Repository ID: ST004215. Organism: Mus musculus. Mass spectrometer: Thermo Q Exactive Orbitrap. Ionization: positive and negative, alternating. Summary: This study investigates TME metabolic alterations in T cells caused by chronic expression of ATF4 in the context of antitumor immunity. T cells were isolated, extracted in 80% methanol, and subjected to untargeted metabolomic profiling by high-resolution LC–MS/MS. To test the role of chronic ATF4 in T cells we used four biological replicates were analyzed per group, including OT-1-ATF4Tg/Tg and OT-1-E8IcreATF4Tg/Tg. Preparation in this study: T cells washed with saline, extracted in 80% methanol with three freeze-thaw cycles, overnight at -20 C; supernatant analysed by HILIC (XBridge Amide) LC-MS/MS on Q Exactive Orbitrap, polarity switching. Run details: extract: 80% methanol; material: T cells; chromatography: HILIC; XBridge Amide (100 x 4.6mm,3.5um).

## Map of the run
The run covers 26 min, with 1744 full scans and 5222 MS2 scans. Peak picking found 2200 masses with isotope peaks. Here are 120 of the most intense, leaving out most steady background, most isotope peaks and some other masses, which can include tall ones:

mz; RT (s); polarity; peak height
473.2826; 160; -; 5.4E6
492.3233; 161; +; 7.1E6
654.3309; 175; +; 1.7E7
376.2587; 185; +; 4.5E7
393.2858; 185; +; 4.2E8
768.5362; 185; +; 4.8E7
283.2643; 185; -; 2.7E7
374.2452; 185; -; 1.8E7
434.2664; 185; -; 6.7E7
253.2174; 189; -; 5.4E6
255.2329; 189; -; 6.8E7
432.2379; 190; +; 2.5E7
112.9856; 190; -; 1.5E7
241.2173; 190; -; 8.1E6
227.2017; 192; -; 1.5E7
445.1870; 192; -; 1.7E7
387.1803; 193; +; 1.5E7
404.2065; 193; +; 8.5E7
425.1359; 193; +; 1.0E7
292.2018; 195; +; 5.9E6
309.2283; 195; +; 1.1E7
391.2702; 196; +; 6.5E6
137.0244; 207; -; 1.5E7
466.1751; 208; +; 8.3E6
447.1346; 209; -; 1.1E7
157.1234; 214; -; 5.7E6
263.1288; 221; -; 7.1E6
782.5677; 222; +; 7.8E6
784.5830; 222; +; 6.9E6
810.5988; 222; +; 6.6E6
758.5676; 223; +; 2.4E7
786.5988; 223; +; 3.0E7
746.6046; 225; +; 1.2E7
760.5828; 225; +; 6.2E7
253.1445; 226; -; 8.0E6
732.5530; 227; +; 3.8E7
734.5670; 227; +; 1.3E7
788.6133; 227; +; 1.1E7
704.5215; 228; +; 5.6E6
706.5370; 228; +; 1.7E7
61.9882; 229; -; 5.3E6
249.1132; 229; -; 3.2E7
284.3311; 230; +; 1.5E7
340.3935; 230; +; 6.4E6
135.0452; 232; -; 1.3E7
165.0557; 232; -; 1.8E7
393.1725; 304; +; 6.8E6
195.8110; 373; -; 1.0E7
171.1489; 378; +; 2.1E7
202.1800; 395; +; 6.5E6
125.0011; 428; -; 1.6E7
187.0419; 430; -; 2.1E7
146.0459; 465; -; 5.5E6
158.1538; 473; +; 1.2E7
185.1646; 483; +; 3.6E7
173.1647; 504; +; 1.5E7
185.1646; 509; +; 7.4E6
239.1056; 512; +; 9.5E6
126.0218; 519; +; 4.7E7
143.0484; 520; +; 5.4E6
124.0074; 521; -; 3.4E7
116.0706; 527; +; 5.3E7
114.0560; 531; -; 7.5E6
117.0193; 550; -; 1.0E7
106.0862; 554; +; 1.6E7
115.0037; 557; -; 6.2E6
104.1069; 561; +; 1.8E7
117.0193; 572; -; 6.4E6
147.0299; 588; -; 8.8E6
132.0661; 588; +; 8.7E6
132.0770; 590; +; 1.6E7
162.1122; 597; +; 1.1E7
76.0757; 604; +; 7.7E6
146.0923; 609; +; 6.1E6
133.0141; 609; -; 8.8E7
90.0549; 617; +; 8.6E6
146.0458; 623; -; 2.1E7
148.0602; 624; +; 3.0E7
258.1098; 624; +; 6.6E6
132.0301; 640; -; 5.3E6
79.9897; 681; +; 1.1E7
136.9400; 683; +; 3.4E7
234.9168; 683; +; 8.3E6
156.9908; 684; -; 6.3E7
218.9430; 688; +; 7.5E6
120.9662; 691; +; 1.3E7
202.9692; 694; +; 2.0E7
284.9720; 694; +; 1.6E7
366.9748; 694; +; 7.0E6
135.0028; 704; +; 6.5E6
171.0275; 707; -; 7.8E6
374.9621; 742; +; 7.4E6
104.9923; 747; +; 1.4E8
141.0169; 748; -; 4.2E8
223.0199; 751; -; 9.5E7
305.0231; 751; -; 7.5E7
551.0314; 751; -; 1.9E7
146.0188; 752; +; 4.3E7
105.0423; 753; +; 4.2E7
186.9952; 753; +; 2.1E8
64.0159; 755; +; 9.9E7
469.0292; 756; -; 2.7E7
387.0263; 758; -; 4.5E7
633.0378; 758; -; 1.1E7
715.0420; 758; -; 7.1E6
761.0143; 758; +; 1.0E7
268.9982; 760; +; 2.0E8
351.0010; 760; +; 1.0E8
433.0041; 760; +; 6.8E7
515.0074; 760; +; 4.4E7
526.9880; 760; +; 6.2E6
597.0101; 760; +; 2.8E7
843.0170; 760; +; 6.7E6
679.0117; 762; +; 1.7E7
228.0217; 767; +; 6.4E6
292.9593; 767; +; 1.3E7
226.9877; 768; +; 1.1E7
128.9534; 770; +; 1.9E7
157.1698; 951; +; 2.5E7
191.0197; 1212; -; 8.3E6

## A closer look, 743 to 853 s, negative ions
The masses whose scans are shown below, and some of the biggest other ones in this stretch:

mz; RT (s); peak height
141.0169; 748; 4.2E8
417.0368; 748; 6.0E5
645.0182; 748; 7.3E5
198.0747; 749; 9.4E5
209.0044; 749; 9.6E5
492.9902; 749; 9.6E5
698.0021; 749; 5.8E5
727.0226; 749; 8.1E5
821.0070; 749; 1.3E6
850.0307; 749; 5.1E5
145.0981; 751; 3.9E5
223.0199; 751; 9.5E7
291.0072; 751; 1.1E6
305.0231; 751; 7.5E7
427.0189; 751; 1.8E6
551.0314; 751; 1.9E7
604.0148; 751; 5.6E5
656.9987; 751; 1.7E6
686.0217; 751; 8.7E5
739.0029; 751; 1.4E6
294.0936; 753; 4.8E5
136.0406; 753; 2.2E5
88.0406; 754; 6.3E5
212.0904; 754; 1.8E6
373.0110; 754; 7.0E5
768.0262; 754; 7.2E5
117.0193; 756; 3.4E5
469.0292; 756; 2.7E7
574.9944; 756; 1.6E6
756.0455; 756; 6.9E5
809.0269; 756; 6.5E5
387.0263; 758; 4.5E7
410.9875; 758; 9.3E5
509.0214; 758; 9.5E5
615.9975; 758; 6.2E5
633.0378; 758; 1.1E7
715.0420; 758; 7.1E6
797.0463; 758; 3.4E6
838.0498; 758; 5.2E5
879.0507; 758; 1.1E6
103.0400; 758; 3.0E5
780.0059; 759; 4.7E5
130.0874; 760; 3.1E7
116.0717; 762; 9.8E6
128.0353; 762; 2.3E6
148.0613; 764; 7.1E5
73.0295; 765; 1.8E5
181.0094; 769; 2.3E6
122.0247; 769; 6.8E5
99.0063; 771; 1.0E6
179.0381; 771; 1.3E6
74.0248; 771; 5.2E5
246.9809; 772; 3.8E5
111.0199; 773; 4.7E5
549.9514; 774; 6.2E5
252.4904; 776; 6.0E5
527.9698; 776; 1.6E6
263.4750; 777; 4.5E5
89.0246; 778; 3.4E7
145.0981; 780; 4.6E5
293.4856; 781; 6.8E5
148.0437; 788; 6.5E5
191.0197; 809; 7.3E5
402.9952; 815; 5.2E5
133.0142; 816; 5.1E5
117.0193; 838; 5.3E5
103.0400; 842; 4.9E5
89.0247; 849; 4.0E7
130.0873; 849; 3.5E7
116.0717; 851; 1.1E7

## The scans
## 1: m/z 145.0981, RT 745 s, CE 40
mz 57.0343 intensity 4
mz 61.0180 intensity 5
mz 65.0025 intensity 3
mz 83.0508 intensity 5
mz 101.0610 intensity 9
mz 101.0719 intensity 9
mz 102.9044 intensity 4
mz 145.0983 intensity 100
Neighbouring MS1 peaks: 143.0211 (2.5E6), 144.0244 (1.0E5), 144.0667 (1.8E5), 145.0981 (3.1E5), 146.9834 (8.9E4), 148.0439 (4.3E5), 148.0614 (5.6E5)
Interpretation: Ion C6H13N2O2-, likely [M-H]- of C6H14N2O2; structure open. Confidence 0.93. Likely class: Carboxylic acids and derivatives.
Peaks:
- 57.0343: C3H5O- loss of C3H8N2O
- 65.0025: C4HO-
- 83.0508: C5H7O- loss of CH6N2O
- 101.0610: C5H9O2- loss of CH4N2
- 101.0719: C4H9N2O- loss of C2H4O
- 145.0983: C6H13N2O2- (precursor)

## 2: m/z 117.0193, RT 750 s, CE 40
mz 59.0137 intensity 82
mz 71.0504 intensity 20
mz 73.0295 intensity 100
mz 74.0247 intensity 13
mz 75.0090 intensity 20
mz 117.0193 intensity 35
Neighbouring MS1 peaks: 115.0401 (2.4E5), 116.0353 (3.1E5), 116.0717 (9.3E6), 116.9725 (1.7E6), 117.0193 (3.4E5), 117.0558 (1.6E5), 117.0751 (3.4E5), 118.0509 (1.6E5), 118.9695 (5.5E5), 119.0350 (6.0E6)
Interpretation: The ion is C4H5O4-. Confidence 1.00.
Peaks:
- 59.0137: C2H3O2- loss of C2H2O2
- 73.0295: C3H5O2- loss of CO2
- 75.0090: C2H3O3- loss of C2H2O
- 117.0193: C4H5O4- (precursor)

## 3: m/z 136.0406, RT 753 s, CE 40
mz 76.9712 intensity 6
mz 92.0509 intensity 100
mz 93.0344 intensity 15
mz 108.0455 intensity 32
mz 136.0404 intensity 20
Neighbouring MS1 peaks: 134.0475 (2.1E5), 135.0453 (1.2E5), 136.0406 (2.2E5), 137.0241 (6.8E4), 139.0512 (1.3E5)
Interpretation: Ion C7H6NO2-, likely [M-H]- of C7H7NO2; structure open. Confidence 0.98.
Peaks:
- 92.0509: C6H6N- loss of CO2
- 93.0344: C6H5O- loss of HNCO
- 108.0455: C6H6NO- loss of CO
- 136.0404: C7H6NO2- (precursor)
Possible structures for C7H7NO2 [M-H]- (probability):
- 0.05 2-Aminobenzoic acid, Nc1ccccc1C(=O)O
- 0.03 N-hydroxy-N-phenylformamide, O=CN(O)c1ccccc1
- 0.03 4-aminobenzoic acid, Nc1ccc(C(=O)O)cc1
- 0.89 something else

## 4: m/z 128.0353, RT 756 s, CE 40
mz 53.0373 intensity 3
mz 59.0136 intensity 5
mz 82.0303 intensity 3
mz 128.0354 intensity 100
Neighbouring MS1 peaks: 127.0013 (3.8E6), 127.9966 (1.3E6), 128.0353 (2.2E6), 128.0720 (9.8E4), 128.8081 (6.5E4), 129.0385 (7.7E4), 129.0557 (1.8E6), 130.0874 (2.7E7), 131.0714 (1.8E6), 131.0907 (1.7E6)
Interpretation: The ion is C5H6NO3-. Confidence 0.97.
Peaks:
- 59.0136: C2H3O2- loss of C3H3NO
- 82.0303: C4H4NO- loss of CH2O2
- 128.0354: C5H6NO3- (precursor)

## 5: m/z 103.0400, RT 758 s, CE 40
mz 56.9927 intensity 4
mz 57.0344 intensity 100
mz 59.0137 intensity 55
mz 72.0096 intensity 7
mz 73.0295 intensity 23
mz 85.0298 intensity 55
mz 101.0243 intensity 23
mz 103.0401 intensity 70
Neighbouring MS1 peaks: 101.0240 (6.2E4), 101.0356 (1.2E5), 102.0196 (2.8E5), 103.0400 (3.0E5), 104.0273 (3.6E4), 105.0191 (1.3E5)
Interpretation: The ion is C4H7O3-. Confidence 1.00.
Peaks:
- 57.0344: C3H5O- loss of CH2O2
- 59.0137: C2H3O2- loss of C2H4O
- 73.0295: C3H5O2- loss of CH2O
- 85.0298: C4H5O2- loss of H2O
- 103.0401: C4H7O3- (precursor)

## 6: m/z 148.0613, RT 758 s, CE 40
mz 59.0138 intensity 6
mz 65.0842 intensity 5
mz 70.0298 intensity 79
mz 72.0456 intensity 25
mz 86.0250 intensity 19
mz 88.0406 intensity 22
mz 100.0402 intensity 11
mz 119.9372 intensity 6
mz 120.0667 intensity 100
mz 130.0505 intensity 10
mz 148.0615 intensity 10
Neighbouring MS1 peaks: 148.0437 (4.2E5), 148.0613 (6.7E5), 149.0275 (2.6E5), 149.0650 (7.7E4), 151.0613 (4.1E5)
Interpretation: The ion is C5H10NO4-. Confidence 1.00.
Peaks:
- 59.0138: C2H3O2- loss of C3H7NO2
- 70.0298: C3H4NO- loss of C2H6O3
- 72.0456: C3H6NO- loss of C2H4O3
- 86.0250: C3H4NO2- loss of C2H6O2
- 88.0406: C3H6NO2- loss of C2H4O2
- 100.0402: C4H6NO2- loss of CH4O2
- 120.0667: C4H10NO3- loss of CO
- 130.0505: C5H8NO3- loss of H2O
- 148.0615: C5H10NO4- (precursor)

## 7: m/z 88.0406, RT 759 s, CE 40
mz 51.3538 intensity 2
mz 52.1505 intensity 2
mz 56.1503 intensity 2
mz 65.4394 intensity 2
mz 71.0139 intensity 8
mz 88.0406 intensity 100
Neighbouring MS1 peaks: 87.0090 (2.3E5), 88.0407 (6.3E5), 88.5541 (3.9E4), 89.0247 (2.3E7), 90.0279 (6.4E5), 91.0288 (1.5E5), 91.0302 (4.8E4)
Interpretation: The ion is C3H6NO2-. A better scan would help confirm this.

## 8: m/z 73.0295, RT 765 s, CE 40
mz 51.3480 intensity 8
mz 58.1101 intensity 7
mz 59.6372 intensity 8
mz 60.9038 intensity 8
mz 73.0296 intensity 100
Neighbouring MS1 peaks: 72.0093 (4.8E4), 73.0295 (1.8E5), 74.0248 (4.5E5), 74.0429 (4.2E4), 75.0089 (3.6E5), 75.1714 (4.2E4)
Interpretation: Ion formula probably C3H5O2-. Possibly formed in the source.

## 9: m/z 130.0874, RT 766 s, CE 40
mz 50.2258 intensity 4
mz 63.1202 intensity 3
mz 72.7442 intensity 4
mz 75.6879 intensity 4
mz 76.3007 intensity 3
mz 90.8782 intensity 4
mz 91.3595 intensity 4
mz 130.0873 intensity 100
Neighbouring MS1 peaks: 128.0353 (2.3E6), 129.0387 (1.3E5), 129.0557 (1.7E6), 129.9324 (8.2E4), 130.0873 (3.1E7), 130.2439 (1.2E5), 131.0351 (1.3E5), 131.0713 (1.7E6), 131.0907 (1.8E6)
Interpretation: The ion is C6H12NO2-. A better scan would help confirm this.

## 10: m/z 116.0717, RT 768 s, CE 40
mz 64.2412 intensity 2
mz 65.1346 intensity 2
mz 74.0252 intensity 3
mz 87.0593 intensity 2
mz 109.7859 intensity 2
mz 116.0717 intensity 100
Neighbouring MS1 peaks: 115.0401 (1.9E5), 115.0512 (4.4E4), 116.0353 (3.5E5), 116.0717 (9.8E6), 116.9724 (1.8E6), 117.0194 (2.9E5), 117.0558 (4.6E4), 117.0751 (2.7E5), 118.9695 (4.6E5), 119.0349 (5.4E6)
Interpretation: The ion is C5H10NO2-. A better scan would help confirm this.

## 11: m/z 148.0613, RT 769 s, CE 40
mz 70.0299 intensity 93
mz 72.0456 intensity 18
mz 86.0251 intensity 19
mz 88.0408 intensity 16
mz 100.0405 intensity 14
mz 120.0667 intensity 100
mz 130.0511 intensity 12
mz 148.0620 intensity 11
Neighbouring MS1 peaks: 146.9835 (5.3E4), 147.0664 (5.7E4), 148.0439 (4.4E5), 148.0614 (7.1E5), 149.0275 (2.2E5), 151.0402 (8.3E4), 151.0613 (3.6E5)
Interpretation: The ion is C5H10NO4-. Confidence 1.00.
Peaks:
- 70.0299: C3H4NO- loss of C2H6O3
- 72.0456: C3H6NO- loss of C2H4O3
- 86.0251: C3H4NO2- loss of C2H6O2
- 88.0408: C3H6NO2- loss of C2H4O2
- 100.0405: C4H6NO2- loss of CH4O2
- 120.0667: C4H10NO3- loss of CO
- 130.0511: C5H8NO3- loss of H2O
- 148.0620: C5H10NO4- (precursor)

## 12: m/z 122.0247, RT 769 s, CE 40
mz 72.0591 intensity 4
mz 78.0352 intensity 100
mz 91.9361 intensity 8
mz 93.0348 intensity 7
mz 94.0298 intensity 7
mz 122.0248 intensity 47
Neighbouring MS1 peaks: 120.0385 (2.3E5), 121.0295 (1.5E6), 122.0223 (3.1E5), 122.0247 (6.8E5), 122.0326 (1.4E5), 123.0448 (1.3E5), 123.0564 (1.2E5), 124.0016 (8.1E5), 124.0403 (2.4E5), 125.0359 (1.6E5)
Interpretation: Ion C6H4NO2-, likely [M-H]- of C6H5NO2; structure open. Confidence 0.99. Likely class: Pyridines and derivatives.
Peaks:
- 78.0352: C5H4N- loss of CO2
- 94.0298: C5H4NO- loss of CO
- 122.0248: C6H4NO2- (precursor)
Possible structures for C6H5NO2 [M-H]- (probability):
- 0.18 nicotinic acid, O=C(O)c1cccnc1
- 0.06 Isonicotinic acid, O=C(O)c1ccncc1
- 0.04 3,4-didehydro-1,2-dihydropyridine-6-carboxylic acid, O=C(O)C1=CC#CCN1
- 0.72 something else

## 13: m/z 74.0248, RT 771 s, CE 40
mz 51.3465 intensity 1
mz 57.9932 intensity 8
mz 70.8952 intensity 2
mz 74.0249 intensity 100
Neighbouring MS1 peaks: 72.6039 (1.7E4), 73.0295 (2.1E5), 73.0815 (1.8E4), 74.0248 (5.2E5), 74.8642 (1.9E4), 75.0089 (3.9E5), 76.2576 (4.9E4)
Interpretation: Ion C2H4NO2-, likely [M-H]- of C2H5NO2; structure open. Confidence 0.97. Likely class: Carboxylic acids and derivatives.
Peaks:
- 57.9932: CNO2- loss of CH4
- 74.0249: C2H4NO2- (precursor)
Possible structures for C2H5NO2 [M-H]- (probability):
- 0.37 Acetohydroxamic acid, CC(=O)NO
- 0.03 Glycine, NCC(=O)O
- 0.60 something else

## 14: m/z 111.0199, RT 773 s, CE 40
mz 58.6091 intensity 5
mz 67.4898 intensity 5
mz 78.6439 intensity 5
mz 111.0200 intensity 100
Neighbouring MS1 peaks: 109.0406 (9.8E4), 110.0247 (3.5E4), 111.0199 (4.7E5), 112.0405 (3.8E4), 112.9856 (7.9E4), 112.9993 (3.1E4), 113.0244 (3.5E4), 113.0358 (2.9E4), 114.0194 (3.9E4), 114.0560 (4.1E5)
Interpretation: The ion is C4H3N2O2-. A better scan would help confirm this.

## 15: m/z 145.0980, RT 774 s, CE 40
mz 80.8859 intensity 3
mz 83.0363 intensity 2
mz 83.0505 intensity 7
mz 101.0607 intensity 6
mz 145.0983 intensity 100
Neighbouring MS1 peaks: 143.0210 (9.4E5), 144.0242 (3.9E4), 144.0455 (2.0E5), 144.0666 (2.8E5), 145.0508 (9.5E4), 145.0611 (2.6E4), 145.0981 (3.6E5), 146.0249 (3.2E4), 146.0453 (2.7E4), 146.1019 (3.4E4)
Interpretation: Ion C6H13N2O2-, likely [M-H]- of C6H14N2O2; structure open. Confidence 0.88.
Peaks:
- 83.0505: C5H7O- loss of CH6N2O
- 101.0607: C5H9O2- loss of CH4N2
- 145.0983: C6H13N2O2- (precursor)
Possible structures for C6H14N2O2 [M-H]- (probability):
- 0.14 2-(hydrazinylmethyl)pentanoic acid, CCCC(CNN)C(=O)O
- 0.06 2-(hydrazinylmethyl)-3-methylbutanoic acid, CC(C)C(CNN)C(=O)O
- 0.80 something else

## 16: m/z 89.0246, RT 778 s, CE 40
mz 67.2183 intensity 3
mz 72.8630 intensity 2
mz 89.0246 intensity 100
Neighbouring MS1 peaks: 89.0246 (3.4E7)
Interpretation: The ion is C3H5O3-. Possibly formed in the source.

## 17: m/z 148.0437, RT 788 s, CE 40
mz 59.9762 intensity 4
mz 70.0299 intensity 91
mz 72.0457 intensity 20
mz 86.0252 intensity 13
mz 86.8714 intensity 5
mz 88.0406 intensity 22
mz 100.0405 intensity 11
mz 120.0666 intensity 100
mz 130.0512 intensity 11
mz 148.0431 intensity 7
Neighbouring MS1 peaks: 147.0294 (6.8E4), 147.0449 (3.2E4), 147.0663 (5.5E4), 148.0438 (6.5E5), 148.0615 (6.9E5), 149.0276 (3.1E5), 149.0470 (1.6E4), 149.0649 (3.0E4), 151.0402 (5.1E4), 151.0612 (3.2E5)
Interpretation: The ion is C5H10NO2S-. Confidence 0.94. Likely class: Carboxylic acids and derivatives. The spectrum may be mixed.
Peaks:
- 70.0299: C3H4NO- loss of C2H6OS
- 72.0457: C3H6NO- loss of C2H4OS
- 86.0252: C3H4NO2- loss of C2H6S
- 88.0406: C3H6NO2- loss of C2H4S
- 100.0405: C4H6NO2- loss of CH4S
- 148.0431: C5H10NO2S- (precursor)

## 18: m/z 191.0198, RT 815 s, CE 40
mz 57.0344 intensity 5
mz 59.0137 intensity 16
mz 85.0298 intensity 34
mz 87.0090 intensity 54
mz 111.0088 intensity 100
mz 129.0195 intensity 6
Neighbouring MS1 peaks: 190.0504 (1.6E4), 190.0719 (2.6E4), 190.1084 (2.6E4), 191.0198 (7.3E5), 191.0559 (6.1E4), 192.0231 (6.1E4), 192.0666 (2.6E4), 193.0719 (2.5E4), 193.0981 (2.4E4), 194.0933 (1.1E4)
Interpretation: Level 2: Citric acid | C6H8O7 | [M-H]- | OC(CC(=O)O)(CC(=O)O)C(=O)O. Compound class: Organic acids and derivatives / Carboxylic acids and derivatives.
Peaks:
- 57.0344: C3H5O-
- 59.0137: C2H3O2- acetate or sugar cross-ring ion
- 85.0298: C4H5O2-
- 87.0090: C3H3O3-
- 111.0088: C5H3O3- loss of CH4O4
- 129.0195: C5H5O4- loss of CH2O3

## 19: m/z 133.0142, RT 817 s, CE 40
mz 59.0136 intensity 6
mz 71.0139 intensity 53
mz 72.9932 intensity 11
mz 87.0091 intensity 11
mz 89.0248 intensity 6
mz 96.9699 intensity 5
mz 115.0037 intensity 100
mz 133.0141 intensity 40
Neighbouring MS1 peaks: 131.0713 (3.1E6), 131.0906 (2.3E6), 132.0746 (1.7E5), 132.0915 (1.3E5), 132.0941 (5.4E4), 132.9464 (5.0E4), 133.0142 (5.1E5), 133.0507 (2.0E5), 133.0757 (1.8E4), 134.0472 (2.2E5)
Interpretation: The ion is C4H5O5-. Confidence 1.00.
Peaks:
- 59.0136: C2H3O2- loss of C2H2O3
- 71.0139: C3H3O2- loss of CH2O3
- 72.9932: C2HO3- loss of C2H4O2
- 87.0091: C3H3O3- loss of CH2O2
- 89.0248: C3H5O3- loss of CO2
- 115.0037: C4H3O4- loss of H2O
- 133.0141: C4H5O5- (precursor)

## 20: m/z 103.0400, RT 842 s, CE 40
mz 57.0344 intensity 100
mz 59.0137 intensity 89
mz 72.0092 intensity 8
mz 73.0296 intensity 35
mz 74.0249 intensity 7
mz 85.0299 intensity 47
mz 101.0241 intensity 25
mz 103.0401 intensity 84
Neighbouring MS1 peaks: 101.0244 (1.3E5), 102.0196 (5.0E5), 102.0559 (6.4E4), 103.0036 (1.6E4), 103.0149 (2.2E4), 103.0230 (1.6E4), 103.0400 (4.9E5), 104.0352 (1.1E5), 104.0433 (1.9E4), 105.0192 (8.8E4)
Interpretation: The ion is C4H7O3-. Confidence 1.00.
Peaks:
- 57.0344: C3H5O- loss of CH2O2
- 59.0137: C2H3O2- loss of C2H4O
- 73.0296: C3H5O2- loss of CH2O
- 85.0299: C4H5O2- loss of H2O
- 103.0401: C4H7O3- (precursor)

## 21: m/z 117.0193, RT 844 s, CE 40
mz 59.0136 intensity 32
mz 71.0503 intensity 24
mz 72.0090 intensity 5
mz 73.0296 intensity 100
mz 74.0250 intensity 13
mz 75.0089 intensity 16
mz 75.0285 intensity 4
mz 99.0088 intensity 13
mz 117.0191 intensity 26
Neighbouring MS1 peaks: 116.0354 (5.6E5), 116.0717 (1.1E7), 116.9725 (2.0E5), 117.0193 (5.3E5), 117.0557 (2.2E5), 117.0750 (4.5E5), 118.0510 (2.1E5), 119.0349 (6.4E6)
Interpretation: The ion is C4H5O4-. Confidence 1.00.
Peaks:
- 59.0136: C2H3O2- loss of C2H2O2
- 73.0296: C3H5O2- loss of CO2
- 75.0089: C2H3O3- loss of C2H2O
- 99.0088: C4H3O3- loss of H2O
- 117.0191: C4H5O4- (precursor)

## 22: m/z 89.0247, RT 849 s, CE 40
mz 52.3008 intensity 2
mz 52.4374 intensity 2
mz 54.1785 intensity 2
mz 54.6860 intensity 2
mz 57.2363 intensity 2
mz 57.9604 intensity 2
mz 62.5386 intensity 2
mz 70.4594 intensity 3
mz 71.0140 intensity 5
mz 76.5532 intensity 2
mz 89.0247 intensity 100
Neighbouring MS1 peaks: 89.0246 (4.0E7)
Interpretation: The ion is C3H5O3-. Possibly formed in the source.

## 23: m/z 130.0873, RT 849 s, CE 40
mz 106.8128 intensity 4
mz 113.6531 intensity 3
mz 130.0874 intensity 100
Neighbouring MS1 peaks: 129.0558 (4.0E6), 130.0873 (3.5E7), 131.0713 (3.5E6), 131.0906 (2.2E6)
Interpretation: The ion is C6H12NO2-. A better scan would help confirm this.

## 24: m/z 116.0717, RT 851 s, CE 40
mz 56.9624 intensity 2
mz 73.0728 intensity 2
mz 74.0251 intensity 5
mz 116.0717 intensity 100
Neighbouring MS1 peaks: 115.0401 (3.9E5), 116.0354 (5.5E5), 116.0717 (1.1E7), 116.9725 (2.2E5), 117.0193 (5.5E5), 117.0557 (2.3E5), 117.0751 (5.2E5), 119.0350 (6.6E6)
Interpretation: The ion is C5H10NO2-. Confidence 1.00.
Peaks:
- 74.0251: C2H4NO2- loss of C3H6
- 116.0717: C5H10NO2- (precursor)

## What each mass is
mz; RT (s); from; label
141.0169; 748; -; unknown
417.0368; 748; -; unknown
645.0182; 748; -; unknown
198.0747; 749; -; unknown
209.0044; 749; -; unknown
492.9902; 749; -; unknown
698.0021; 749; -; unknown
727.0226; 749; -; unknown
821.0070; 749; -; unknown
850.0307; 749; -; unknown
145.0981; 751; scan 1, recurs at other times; probably C6H14N2O2 [M-H]- (perhaps background, or a peak's tail)
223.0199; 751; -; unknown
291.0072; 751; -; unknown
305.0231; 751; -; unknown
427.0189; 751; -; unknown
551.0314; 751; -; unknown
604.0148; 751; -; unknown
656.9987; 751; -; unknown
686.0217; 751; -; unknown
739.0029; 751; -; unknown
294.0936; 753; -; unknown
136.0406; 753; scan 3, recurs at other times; probably C7H7NO2 [M-H]- (perhaps background, or a peak's tail)
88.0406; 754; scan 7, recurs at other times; probably C3H6NO2- (perhaps background, or a peak's tail)
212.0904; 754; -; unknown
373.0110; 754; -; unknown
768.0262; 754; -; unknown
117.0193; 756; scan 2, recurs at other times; C4H5O4- (perhaps background, or a peak's tail)
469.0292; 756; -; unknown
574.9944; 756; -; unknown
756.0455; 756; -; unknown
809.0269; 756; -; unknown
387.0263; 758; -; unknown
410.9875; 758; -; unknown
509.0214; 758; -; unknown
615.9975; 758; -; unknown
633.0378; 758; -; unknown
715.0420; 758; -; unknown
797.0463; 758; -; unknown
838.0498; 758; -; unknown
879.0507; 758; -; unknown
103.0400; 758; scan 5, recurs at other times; C4H7O3- (perhaps background, or a peak's tail)
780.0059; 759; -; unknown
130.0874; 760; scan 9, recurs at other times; probably C6H12NO2- (perhaps background, or a peak's tail)
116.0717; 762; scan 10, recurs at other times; probably C5H10NO2- (perhaps background, or a peak's tail)
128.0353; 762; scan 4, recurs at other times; C5H6NO3- (perhaps background, or a peak's tail)
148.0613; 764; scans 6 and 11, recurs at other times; C5H10NO4- (perhaps background, or a peak's tail)
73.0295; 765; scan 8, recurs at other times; tentatively C3H5O2- (perhaps background, or a peak's tail)
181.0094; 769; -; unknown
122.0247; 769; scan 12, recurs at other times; probably C6H5NO2 [M-H]- (perhaps background, or a peak's tail)
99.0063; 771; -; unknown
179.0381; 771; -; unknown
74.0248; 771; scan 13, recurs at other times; probably C2H5NO2 [M-H]- (perhaps background, or a peak's tail)
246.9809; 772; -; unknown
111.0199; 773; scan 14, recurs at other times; probably C4H3N2O2- (perhaps background, or a peak's tail)
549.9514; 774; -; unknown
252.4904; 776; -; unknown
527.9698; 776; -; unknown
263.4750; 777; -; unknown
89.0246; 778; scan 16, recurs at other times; probably C3H5O3- (perhaps background, or a peak's tail)
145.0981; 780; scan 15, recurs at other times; probably C6H14N2O2 [M-H]- (perhaps background, or a peak's tail)
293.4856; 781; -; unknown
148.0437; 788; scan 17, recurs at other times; C5H10NO2S- (the spectrum may be mixed) (perhaps background, or a peak's tail)
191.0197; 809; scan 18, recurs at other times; putatively Citric acid, C6H8O7 [M-H]- (perhaps background, or a peak's tail)
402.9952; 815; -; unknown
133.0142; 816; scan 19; C4H5O5-
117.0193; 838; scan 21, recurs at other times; C4H5O4- (perhaps background, or a peak's tail)
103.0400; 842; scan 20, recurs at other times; C4H7O3- (perhaps background, or a peak's tail)
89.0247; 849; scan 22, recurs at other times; probably C3H5O3- (perhaps background, or a peak's tail)
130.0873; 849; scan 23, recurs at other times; probably C6H12NO2- (perhaps background, or a peak's tail)
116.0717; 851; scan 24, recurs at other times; C5H10NO2- (perhaps background, or a peak's tail)